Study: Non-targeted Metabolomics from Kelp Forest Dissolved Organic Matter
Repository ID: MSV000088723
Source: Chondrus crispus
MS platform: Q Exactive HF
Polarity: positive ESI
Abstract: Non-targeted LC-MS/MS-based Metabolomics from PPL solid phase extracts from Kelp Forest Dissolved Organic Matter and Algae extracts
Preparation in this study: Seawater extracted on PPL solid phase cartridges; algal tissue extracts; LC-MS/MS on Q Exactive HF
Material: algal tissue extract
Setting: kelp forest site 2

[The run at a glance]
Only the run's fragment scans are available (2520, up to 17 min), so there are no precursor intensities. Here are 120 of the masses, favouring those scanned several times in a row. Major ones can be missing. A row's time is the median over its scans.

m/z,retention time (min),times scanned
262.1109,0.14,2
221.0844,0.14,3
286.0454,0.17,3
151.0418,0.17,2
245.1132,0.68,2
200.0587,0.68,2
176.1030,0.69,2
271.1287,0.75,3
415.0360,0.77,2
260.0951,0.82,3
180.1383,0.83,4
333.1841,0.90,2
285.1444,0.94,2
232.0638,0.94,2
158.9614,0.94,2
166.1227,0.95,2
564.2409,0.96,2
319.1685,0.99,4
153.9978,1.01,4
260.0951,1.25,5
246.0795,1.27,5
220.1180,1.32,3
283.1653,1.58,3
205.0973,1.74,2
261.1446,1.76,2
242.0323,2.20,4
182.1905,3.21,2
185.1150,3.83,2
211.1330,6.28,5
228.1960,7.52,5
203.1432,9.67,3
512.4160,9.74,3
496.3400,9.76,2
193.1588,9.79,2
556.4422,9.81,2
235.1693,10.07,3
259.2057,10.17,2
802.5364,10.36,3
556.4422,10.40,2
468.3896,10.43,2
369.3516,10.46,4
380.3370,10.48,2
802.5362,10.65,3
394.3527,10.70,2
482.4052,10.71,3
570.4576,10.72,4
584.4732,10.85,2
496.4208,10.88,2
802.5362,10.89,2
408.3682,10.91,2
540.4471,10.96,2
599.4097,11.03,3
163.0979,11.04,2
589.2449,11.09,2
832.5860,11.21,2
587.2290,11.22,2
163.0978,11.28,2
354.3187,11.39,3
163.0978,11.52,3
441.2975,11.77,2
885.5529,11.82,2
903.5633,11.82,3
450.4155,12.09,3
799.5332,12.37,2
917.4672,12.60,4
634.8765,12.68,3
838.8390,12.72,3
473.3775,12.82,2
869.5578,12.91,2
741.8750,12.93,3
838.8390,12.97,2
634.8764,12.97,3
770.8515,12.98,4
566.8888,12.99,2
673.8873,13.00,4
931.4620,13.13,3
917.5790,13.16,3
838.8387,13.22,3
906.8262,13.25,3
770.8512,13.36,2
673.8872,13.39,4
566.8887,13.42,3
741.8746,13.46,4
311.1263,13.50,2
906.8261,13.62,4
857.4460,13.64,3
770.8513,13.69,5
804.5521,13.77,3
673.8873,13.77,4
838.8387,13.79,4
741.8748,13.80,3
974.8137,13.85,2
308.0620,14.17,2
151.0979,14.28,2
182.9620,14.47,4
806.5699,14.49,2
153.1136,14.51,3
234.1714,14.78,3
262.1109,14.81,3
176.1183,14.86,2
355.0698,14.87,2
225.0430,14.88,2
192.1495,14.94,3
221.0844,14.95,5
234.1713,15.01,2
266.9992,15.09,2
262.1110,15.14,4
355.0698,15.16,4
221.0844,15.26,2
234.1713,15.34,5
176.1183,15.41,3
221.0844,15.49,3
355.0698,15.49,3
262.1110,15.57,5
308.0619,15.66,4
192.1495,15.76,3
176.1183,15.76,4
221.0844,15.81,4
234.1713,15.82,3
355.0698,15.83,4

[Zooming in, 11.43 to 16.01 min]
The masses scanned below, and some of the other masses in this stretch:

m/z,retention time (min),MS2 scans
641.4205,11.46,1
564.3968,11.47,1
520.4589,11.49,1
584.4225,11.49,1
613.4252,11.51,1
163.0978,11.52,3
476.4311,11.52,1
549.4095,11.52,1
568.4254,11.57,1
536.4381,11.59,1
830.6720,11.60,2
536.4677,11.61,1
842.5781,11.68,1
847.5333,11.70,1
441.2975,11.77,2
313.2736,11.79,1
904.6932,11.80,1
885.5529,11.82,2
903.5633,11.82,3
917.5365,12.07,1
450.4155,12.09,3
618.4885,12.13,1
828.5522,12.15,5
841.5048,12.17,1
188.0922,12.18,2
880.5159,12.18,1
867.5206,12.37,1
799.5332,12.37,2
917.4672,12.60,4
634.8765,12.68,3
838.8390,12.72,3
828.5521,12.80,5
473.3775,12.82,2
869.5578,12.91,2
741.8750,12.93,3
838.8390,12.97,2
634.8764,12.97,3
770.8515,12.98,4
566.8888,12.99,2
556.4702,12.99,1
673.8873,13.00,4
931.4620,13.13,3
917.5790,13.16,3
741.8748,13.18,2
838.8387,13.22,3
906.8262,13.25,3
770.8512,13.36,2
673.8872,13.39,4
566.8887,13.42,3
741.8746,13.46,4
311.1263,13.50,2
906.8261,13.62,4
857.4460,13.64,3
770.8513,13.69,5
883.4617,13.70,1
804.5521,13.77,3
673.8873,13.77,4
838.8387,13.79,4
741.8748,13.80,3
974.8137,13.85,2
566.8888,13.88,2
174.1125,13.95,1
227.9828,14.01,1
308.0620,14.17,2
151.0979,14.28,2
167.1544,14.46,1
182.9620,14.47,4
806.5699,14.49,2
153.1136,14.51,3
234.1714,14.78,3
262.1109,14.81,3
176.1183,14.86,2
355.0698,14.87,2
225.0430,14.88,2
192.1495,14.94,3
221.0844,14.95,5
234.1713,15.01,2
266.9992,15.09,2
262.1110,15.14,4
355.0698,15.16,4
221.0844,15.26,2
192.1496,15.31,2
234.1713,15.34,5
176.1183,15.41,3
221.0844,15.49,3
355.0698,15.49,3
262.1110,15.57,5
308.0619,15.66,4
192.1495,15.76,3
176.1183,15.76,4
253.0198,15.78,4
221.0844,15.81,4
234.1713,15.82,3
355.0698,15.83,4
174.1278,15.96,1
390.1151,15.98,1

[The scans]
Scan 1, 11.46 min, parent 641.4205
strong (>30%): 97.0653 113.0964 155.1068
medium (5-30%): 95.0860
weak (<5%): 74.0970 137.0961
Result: Tentatively Crassostreaxanthin A acetate, CC(=O)CC1CC(C)C(C)(CC(=O)C(C)=CC=CC(C)=CC=CC=C(C)C=CC=C(C)C#CC2=C(C)CC(OC(C)=O)CC2(C)C)O1 (C42H56O5, [M+H]+). (p = 0.66).
Structure candidates for C42H56O5 [M+H]+, most likely first:
Crassostreaxanthin A acetate, CC(=O)CC1CC(C)C(C)(CC(=O)C(C)=CC=CC(C)=CC=CC=C(C)C=CC=C(C)C#CC2=C(C)CC(OC(C)=O)CC2(C)C)O1: 0.66
something else: 0.34
Peaks:
155.1068 C9H15O2+
113.0964 C7H13O+
97.0653 C6H9O+
95.0860 C7H11+

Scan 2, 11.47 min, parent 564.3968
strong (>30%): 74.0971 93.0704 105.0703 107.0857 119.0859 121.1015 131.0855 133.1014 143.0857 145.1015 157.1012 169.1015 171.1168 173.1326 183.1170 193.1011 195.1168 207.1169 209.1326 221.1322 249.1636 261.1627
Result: Fragments with one fitting formula: 173.1326 C13H17+, 169.1015 C13H13+, 157.1012 C12H13+, 145.1015 C11H13+, 143.0857 C11H11+, 133.1014 C10H13+, 131.0855 C10H11+, 121.1015 C9H13+, 119.0859 C9H11+, 107.0857 C8H11+, 105.0703 C8H9+, 93.0704 C7H9+, 74.0971 C4H12N+.

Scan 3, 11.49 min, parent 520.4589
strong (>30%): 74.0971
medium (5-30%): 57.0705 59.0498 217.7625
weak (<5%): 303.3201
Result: Tentative formulas, best first: C29H62NO6+ 0.10. Fragments with one fitting formula: 74.0971 C4H12N+, 59.0498 C3H7O+, 57.0705 C4H9+.

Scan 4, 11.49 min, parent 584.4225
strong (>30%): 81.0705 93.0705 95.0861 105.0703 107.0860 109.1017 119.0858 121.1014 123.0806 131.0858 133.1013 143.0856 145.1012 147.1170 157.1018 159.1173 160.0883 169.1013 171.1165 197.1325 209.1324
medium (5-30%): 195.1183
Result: Fragments with one fitting formula: 169.1013 C13H13+, 159.1173 C12H15+, 157.1018 C12H13+, 147.1170 C11H15+, 145.1012 C11H13+, 143.0856 C11H11+, 133.1013 C10H13+, 131.0858 C10H11+, 123.0806 C8H11O+, 121.1014 C9H13+, 119.0858 C9H11+, 109.1017 C8H13+, 107.0860 C8H11+, 105.0703 C8H9+, 95.0861 C7H11+, 93.0705 C7H9+, 81.0705 C6H9+.

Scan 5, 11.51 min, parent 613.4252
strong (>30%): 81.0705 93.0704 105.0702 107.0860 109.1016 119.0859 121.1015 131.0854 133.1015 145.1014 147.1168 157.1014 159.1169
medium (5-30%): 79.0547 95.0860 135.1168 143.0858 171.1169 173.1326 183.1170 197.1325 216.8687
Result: Ion formula probably C41H57O4+. (p = 0.72).
Peaks:
197.1325 C15H17+
183.1170 C14H15+
173.1326 C13H17+
171.1169 C13H15+
159.1169 C12H15+
157.1014 C12H13+
147.1168 C11H15+
145.1014 C11H13+
143.0858 C11H11+
135.1168 C10H15+
133.1015 C10H13+
131.0854 C10H11+
121.1015 C9H13+
119.0859 C9H11+
109.1016 C8H13+
107.0860 C8H11+
105.0702 C8H9+
95.0860 C7H11+
93.0704 C7H9+
81.0705 C6H9+
79.0547 C6H7+

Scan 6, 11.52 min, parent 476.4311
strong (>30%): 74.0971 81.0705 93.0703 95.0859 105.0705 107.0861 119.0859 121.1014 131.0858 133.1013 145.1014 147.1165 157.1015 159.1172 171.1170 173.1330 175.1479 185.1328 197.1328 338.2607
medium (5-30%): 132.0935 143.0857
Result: Ion formula probably C27H58NO5+. A better scan would help confirm this. (p = 0.70).
Peaks:
185.1328 C14H17+
175.1479 C13H19+
173.1330 C13H17+
171.1170 C13H15+
159.1172 C12H15+
157.1015 C12H13+
147.1165 C11H15+
145.1014 C11H13+
143.0857 C11H11+
133.1013 C10H13+
132.0935 C10H12+•
131.0858 C10H11+
121.1014 C9H13+
119.0859 C9H11+
107.0861 C8H11+
105.0705 C8H9+
95.0859 C7H11+
93.0703 C7H9+
81.0705 C6H9+

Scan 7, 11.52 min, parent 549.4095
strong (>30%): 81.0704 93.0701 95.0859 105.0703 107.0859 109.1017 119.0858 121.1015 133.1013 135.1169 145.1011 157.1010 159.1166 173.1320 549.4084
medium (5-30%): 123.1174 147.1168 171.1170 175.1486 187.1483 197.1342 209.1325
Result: Ion formula probably C40H53O+. (p = 0.66).
Peaks:
549.4084 precursor
209.1325 C16H17+
187.1483 C14H19+
175.1486 C13H19+
173.1320 C13H17+
171.1170 C13H15+
159.1166 C12H15+
157.1010 C12H13+
147.1168 C11H15+
145.1011 C11H13+
135.1169 C10H15+
133.1013 C10H13+
123.1174 C9H15+
121.1015 C9H13+
119.0858 C9H11+
109.1017 C8H13+
107.0859 C8H11+
105.0703 C8H9+
95.0859 C7H11+
93.0701 C7H9+
81.0704 C6H9+

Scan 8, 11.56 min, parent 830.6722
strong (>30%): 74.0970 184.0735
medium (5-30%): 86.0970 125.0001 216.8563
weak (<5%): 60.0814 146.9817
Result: Fragments with one fitting formula: 86.0970 C5H12N+, 74.0970 C4H12N+.

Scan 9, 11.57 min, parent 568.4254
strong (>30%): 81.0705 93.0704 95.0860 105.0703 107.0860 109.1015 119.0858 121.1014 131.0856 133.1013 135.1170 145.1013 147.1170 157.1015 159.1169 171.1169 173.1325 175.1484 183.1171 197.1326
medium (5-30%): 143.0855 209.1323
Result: Ion formula probably C40H55O2+. What was isolated is the M+1 isotope of that ion. (p = 0.61)

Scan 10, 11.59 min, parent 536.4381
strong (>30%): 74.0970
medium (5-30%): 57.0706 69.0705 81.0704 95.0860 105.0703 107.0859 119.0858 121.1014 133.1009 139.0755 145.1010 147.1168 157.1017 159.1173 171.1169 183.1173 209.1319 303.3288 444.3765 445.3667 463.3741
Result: Fragments with one fitting formula: 171.1169 C13H15+, 159.1173 C12H15+, 157.1017 C12H13+, 147.1168 C11H15+, 121.1014 C9H13+, 119.0858 C9H11+, 107.0859 C8H11+, 105.0703 C8H9+, 95.0860 C7H11+, 81.0704 C6H9+, 74.0970 C4H12N+, 69.0705 C5H9+.

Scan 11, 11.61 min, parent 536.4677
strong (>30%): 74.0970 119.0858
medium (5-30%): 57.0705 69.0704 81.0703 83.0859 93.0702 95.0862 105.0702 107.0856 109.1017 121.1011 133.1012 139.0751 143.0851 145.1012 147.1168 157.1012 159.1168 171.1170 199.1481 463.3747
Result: Ion formula probably C33H62NO4+. (p = 0.82).
Peaks:
199.1481 C15H19+
171.1170 C13H15+
159.1168 C12H15+
157.1012 C12H13+
147.1168 C11H15+
145.1012 C11H13+
143.0851 C11H11+
139.0751 C8H11O2+
133.1012 C10H13+
121.1011 C9H13+
119.0858 C9H11+
109.1017 C8H13+
107.0856 C8H11+
105.0702 C8H9+
95.0862 C7H11+
93.0702 C7H9+
83.0859 C6H11+
81.0703 C6H9+
69.0704 C5H9+
57.0705 C4H9+

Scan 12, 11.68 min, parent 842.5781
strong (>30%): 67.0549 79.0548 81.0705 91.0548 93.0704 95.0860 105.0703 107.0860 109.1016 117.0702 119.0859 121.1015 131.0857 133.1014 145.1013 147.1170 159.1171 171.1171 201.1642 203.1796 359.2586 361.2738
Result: Fragments with one fitting formula: 171.1171 C13H15+, 159.1171 C12H15+, 147.1170 C11H15+, 145.1013 C11H13+, 133.1014 C10H13+, 131.0857 C10H11+, 121.1015 C9H13+, 119.0859 C9H11+, 117.0702 C9H9+, 109.1016 C8H13+, 107.0860 C8H11+, 105.0703 C8H9+, 95.0860 C7H11+, 93.0704 C7H9+, 91.0548 C7H7+, 81.0705 C6H9+, 79.0548 C6H7+. Commonly read as 91.0548 (benzyl or tropylium), though other structures fit.

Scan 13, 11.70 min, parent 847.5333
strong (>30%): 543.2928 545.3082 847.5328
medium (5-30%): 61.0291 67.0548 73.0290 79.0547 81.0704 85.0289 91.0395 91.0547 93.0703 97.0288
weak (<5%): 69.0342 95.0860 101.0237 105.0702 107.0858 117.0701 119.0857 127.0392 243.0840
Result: Fragments with one fitting formula: 127.0392 C6H7O3+, 119.0857 C9H11+, 117.0701 C9H9+, 107.0858 C8H11+, 105.0702 C8H9+, 101.0237 C4H5O3+, 97.0288 C5H5O2+, 95.0860 C7H11+, 93.0703 C7H9+, 91.0547 C7H7+, 91.0395 C3H7O3+, 85.0289 C4H5O2+, 81.0704 C6H9+, 79.0547 C6H7+, 73.0290 C3H5O2+, 69.0342 C4H5O+, 67.0548 C5H7+. Commonly read as 91.0547 (benzyl or tropylium), though other structures fit.

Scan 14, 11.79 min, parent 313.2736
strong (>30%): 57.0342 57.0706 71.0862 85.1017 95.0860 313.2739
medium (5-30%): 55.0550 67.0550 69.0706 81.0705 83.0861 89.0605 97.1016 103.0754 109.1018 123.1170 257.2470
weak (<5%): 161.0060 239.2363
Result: Likely the lipid MG 16:0 (C19H38O4, [M+H-H2O]+). (p = 0.84).
Peaks:
313.2739 precursor
123.1170 C9H15+
109.1018 C8H13+
103.0754 C5H11O2+
97.1016 C7H13+
95.0860 C7H11+
85.1017 C6H13+
83.0861 C6H11+
81.0705 C6H9+
71.0862 C5H11+
69.0706 C5H9+
67.0550 C5H7+
57.0706 C4H9+
57.0342 C3H5O+
55.0550 C4H7+

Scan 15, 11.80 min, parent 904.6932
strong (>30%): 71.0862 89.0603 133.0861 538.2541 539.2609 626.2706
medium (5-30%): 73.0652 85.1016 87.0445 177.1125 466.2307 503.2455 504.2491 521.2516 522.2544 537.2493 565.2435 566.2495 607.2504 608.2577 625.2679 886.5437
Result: Ion formula C46H98NO15+; adduct and structure open. A better scan would help confirm this. Some main peaks are unassigned, so the spectrum may be mixed.

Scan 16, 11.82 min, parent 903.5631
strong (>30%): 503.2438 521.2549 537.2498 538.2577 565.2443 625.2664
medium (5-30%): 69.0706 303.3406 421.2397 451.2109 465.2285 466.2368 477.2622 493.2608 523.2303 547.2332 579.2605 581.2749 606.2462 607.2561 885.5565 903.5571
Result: Tentatively C=Cc1c(C)c2cc3nc(c4c5nc(cc6[nH]c(cc1[nH]2)c(C)c6CC)C(C)=C5C(=O)OC4(O)C(=O)OC)C(CCC(=O)OCC=C(C)CCCC(C)CCCC(C)CCCC(C)C)C3C or a related isomer (C55H74N4O7, [M+H]+). (p = 0.60). Likely class: Tetrapyrroles and derivatives.
Peaks:
903.5571 precursor
885.5565 C55H73N4O6+ (H2O lost)
625.2664 C35H37N4O7+
607.2561 C35H35N4O6+
579.2605 C34H35N4O5+
547.2332 C30H33N3O7+•
538.2577 C29H36N3O7+
537.2498 C32H33N4O4+
503.2438 C31H35O6+
477.2622 C25H37N2O7+
451.2109 C25H29N3O5+•
421.2397 C28H29N4+
69.0706 C5H9+

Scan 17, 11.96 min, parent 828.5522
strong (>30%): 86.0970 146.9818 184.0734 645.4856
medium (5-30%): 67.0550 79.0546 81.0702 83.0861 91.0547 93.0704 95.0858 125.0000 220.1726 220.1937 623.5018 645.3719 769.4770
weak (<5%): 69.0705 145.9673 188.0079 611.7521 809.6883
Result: Ion formula probably C46H80NNaO8P+. (p = 0.85). Likely class: Glycerophospholipids.
Peaks:
188.0079 C4H8NNaO4P+
146.9818 C2H5NaO4P+
95.0858 C7H11+
93.0704 C7H9+
91.0547 C7H7+
86.0970 C5H12N+
83.0861 C6H11+
81.0702 C6H9+
79.0546 C6H7+
69.0705 C5H9+
67.0550 C5H7+

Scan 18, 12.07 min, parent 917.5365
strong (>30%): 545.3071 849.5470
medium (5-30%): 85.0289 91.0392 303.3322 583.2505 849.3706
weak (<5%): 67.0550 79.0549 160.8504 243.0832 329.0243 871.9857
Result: Fragments with one fitting formula: 91.0392 C3H7O3+, 85.0289 C4H5O2+.

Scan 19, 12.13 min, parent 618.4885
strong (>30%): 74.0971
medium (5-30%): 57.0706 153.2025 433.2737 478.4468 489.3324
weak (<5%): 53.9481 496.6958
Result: Tentative formulas, best first: C41H64NO3+ 0.30. Fragments with one fitting formula: 74.0971 C4H12N+.

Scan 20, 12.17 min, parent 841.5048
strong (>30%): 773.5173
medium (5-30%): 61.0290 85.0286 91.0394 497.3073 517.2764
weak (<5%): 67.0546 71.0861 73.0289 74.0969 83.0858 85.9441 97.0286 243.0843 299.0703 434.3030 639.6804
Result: Fragments with one fitting formula: 91.0394 C3H7O3+, 85.0286 C4H5O2+, 61.0290 C2H5O2+.

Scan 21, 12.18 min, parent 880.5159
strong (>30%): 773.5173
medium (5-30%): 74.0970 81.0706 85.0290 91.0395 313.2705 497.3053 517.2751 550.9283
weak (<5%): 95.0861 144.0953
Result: Fragments with one fitting formula: 91.0395 C3H7O3+, 85.0290 C4H5O2+, 74.0970 C4H12N+.

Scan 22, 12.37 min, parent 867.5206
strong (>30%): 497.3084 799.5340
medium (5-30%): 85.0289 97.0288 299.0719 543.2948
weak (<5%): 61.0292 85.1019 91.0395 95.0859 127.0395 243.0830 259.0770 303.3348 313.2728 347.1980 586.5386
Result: Fragments with one fitting formula: 97.0288 C5H5O2+, 85.0289 C4H5O2+.

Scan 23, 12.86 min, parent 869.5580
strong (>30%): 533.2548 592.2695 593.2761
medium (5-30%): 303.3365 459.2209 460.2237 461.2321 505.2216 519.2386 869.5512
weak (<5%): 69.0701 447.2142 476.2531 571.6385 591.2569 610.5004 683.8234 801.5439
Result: Ion formula probably C55H73N4O5+. (p = 0.51).
Structure candidates for C55H72N4O5 [M+H]+, most likely first:
C=Cc1c(C)c2cc3nc(c4c5[nH]c(cc6nc(cc1[nH]2)C(C)=C6CC)c(C)c5C(=O)C4C(=O)OC)C(CCC(=O)OCC=C(C)CCC=C(C)CCCC(C)CCCC(C)C)C3C (in silico): 0.13
something else: 0.87
Peaks:
869.5512 precursor
593.2761 C35H37N4O5+
592.2695 C35H36N4O5+•
533.2548 C33H33N4O3+
460.2237 C27H30N3O4+
459.2209 C32H29NO2+•

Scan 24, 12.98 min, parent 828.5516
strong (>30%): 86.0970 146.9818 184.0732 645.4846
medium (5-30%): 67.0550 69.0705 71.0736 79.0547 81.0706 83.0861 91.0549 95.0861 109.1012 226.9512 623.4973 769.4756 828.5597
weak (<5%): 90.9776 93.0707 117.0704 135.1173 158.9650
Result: C46H80NNaO8P+; most likely C46H80NO8P as [M+Na]+. No structure assigned. (p = 0.83). Likely class: Glycerophospholipids.
Peaks:
828.5597 precursor
645.4846 C34H71NaO7P+
146.9818 C2H5NaO4P+
135.1173 C10H15+
109.1012 C8H13+
95.0861 C7H11+
93.0707 C7H9+
91.0549 C7H7+
86.0970 C5H12N+
83.0861 C6H11+
81.0706 C6H9+
79.0547 C6H7+
69.0705 C5H9+
67.0550 C5H7+

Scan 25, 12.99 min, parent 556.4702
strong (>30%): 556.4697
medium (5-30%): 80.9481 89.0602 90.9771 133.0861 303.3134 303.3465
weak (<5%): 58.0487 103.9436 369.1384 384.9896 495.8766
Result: Ion formula C34H63NNaO3+; adduct and structure open. Another ion of the same compound would help confirm this.

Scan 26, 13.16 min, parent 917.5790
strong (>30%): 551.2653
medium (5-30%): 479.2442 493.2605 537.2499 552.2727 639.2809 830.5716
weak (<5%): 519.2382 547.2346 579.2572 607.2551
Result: Ion formula probably C56H77N4O7+. (p = 0.68).
Structure candidates for C56H76N4O7 [M+H]+, most likely first:
C=Cc1c(C)c2cc3nc(c4c5nc(cc6[nH]c(cc1[nH]2)c(C)c6CC)C(C)=C5C(=O)OC4(OC)C(=O)OC)C(CCC(=O)OCC=C(C)CCCC(C)CCCC(C)CCCC(C)C)C3C: 0.17
C=Cc1c2[nH]c(c1C)C=C1N=C(C(=C(O)C(=O)OC)C3=NC(=CC4=NC(=C2)C(C)=C4CC)C(C)=C3C(=O)OC)C(CCC(=O)OCC=C(C)CCCC(C)CCCC(C)CCCC(C)C)C1C: 0.06
something else: 0.77
Peaks:
552.2727 C30H38N3O7+
551.2653 C33H35N4O4+
537.2499 C32H33N4O4+

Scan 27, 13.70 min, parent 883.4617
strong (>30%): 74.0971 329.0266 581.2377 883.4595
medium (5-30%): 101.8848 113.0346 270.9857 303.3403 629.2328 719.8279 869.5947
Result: Fragments with one fitting formula: 113.0346 C4H5N2O2+, 74.0971 C4H12N+.

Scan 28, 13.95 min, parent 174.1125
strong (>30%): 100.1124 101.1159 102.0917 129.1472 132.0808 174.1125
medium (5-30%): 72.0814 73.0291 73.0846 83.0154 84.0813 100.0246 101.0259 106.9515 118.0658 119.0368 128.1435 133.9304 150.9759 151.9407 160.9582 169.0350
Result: Ion formula probably C8H16NO3+. A better scan would help confirm this.

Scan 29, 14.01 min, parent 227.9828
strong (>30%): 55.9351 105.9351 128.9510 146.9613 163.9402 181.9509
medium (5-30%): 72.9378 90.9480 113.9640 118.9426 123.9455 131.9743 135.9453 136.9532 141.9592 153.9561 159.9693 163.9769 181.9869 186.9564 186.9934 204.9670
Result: Likely inorganic or metal-containing ion. (p = 0.80)

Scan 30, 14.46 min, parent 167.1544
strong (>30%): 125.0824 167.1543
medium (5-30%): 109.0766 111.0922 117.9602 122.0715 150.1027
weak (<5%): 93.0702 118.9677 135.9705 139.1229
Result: Ion formula probably C10H19N2+. The call may need more than this one scan. Some main peaks are unassigned, so the spectrum may be mixed.

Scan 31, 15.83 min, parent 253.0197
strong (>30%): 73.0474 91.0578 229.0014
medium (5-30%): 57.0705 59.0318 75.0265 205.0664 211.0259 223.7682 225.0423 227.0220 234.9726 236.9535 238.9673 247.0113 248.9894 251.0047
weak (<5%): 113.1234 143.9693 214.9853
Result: Likely iron adduct ion: FeC7H17O4S+. (p = 0.92)

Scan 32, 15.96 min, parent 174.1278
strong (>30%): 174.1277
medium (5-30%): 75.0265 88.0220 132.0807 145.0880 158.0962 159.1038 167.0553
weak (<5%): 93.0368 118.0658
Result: Tentatively 2,2,4-Trimethyl-1,2-dihydroquinoline, CC1=CC(C)(C)Nc2ccccc21 or a related isomer (C12H15N, [M+H]+). (p = 0.61).
Structure candidates for C12H15N [M+H]+, most likely first:
2,2,4-Trimethyl-1,2-dihydroquinoline, CC1=CC(C)(C)Nc2ccccc21: 0.40
something else: 0.60
Peaks:
174.1277 precursor
159.1038 C11H13N+•
158.0962 C11H12N+ (CH4 lost)
145.0880 C10H11N+•
132.0807 C9H10N+ (C3H6 lost)
118.0658 C8H8N+ (C4H8 lost)

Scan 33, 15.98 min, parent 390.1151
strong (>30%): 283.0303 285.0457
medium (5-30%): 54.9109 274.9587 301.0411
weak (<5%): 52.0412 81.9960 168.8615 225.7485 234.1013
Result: Tentative formulas, best first: C23H20NO3S+ 0.08.

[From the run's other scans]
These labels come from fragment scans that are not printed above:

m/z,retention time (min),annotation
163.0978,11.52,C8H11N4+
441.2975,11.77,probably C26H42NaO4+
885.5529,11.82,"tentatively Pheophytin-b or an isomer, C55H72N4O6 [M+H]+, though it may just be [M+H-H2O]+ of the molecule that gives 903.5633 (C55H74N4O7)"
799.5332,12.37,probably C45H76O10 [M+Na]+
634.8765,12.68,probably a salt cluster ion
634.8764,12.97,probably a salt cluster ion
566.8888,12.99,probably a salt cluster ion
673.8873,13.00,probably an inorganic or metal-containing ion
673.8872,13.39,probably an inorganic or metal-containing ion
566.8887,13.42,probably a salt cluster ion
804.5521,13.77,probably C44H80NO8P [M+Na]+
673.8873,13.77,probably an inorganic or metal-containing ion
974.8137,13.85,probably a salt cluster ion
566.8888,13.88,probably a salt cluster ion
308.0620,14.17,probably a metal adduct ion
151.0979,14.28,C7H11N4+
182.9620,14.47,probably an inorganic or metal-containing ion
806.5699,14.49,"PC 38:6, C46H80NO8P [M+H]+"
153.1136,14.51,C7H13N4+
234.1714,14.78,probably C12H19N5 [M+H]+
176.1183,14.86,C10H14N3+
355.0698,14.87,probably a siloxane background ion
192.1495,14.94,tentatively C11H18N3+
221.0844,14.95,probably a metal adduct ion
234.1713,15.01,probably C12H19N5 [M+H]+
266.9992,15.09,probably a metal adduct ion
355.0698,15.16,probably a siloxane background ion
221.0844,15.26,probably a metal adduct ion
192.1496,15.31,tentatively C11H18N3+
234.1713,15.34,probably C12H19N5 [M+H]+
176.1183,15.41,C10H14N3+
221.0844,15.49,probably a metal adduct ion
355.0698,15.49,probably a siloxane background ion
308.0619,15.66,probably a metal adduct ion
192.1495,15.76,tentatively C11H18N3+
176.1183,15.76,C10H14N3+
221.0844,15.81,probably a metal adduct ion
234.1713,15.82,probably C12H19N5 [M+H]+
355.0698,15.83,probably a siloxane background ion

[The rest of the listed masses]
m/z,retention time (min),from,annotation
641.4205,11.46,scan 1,"tentatively Crassostreaxanthin A acetate, C42H56O5 [M+H]+"
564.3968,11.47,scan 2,not assigned
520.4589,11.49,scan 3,not assigned
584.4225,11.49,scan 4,not assigned
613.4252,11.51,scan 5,tentatively C41H57O4+
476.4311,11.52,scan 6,tentatively C27H58NO5+
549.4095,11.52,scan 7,tentatively C40H53O+
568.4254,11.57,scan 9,perhaps an isotope peak of C40H55O2+
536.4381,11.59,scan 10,not assigned
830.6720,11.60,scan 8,not assigned
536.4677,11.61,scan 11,tentatively C33H62NO4+
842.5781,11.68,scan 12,not assigned
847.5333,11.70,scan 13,not assigned
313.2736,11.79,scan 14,"likely MG 16:0, C19H38O4 [M+H-H2O]+"
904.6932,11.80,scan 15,"probably C46H98NO15+ (the spectrum may be mixed), in a PEG-type series, so probably a contaminant"
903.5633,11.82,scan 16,"tentatively C=Cc1c(C)c2cc3nc(c4c5nc(cc6[nH]c(cc1[nH]2)c(C)c6CC)C(C)=C5C(=O)OC4(O)C(=O)OC)C(CCC(=O)OCC=C(C)CCCC(C)CCCC(C)CCCC(C)C)C3C or an isomer, C55H74N4O7 [M+H]+"
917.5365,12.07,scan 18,not assigned
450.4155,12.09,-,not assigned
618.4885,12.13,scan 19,not assigned
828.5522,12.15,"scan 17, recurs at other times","tentatively C46H80NNaO8P+ (perhaps background, or a peak's tail)"
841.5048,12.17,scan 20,not assigned
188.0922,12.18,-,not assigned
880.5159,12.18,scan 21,not assigned
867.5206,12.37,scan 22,not assigned
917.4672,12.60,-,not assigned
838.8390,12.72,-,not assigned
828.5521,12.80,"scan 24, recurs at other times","probably C46H80NO8P [M+Na]+ (perhaps background, or a peak's tail)"
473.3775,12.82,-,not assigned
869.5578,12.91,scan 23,tentatively C55H73N4O5+
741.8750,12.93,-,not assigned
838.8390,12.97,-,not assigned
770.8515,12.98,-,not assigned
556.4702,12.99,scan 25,probably C34H63NNaO3+
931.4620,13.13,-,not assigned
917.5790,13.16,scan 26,tentatively C56H77N4O7+
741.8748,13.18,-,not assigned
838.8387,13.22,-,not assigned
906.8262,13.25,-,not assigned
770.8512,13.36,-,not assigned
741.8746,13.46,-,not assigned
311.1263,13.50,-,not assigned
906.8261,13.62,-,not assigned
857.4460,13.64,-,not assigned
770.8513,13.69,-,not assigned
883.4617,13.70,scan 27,not assigned
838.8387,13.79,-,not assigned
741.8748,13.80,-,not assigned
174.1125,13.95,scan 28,tentatively C8H16NO3+
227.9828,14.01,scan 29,probably an inorganic or metal-containing ion
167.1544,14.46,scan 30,tentatively C10H19N2+ (the spectrum may be mixed)
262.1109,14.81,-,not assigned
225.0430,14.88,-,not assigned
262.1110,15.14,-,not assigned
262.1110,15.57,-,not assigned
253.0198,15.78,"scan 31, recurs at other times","probably an iron adduct ion (perhaps background, or a peak's tail)"
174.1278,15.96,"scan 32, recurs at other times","tentatively 2,2,4-Trimethyl-1,2-dihydroquinoline or an isomer, C12H15N [M+H]+, usually a lab contaminant (perhaps background, or a peak's tail)"
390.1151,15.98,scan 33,not assigned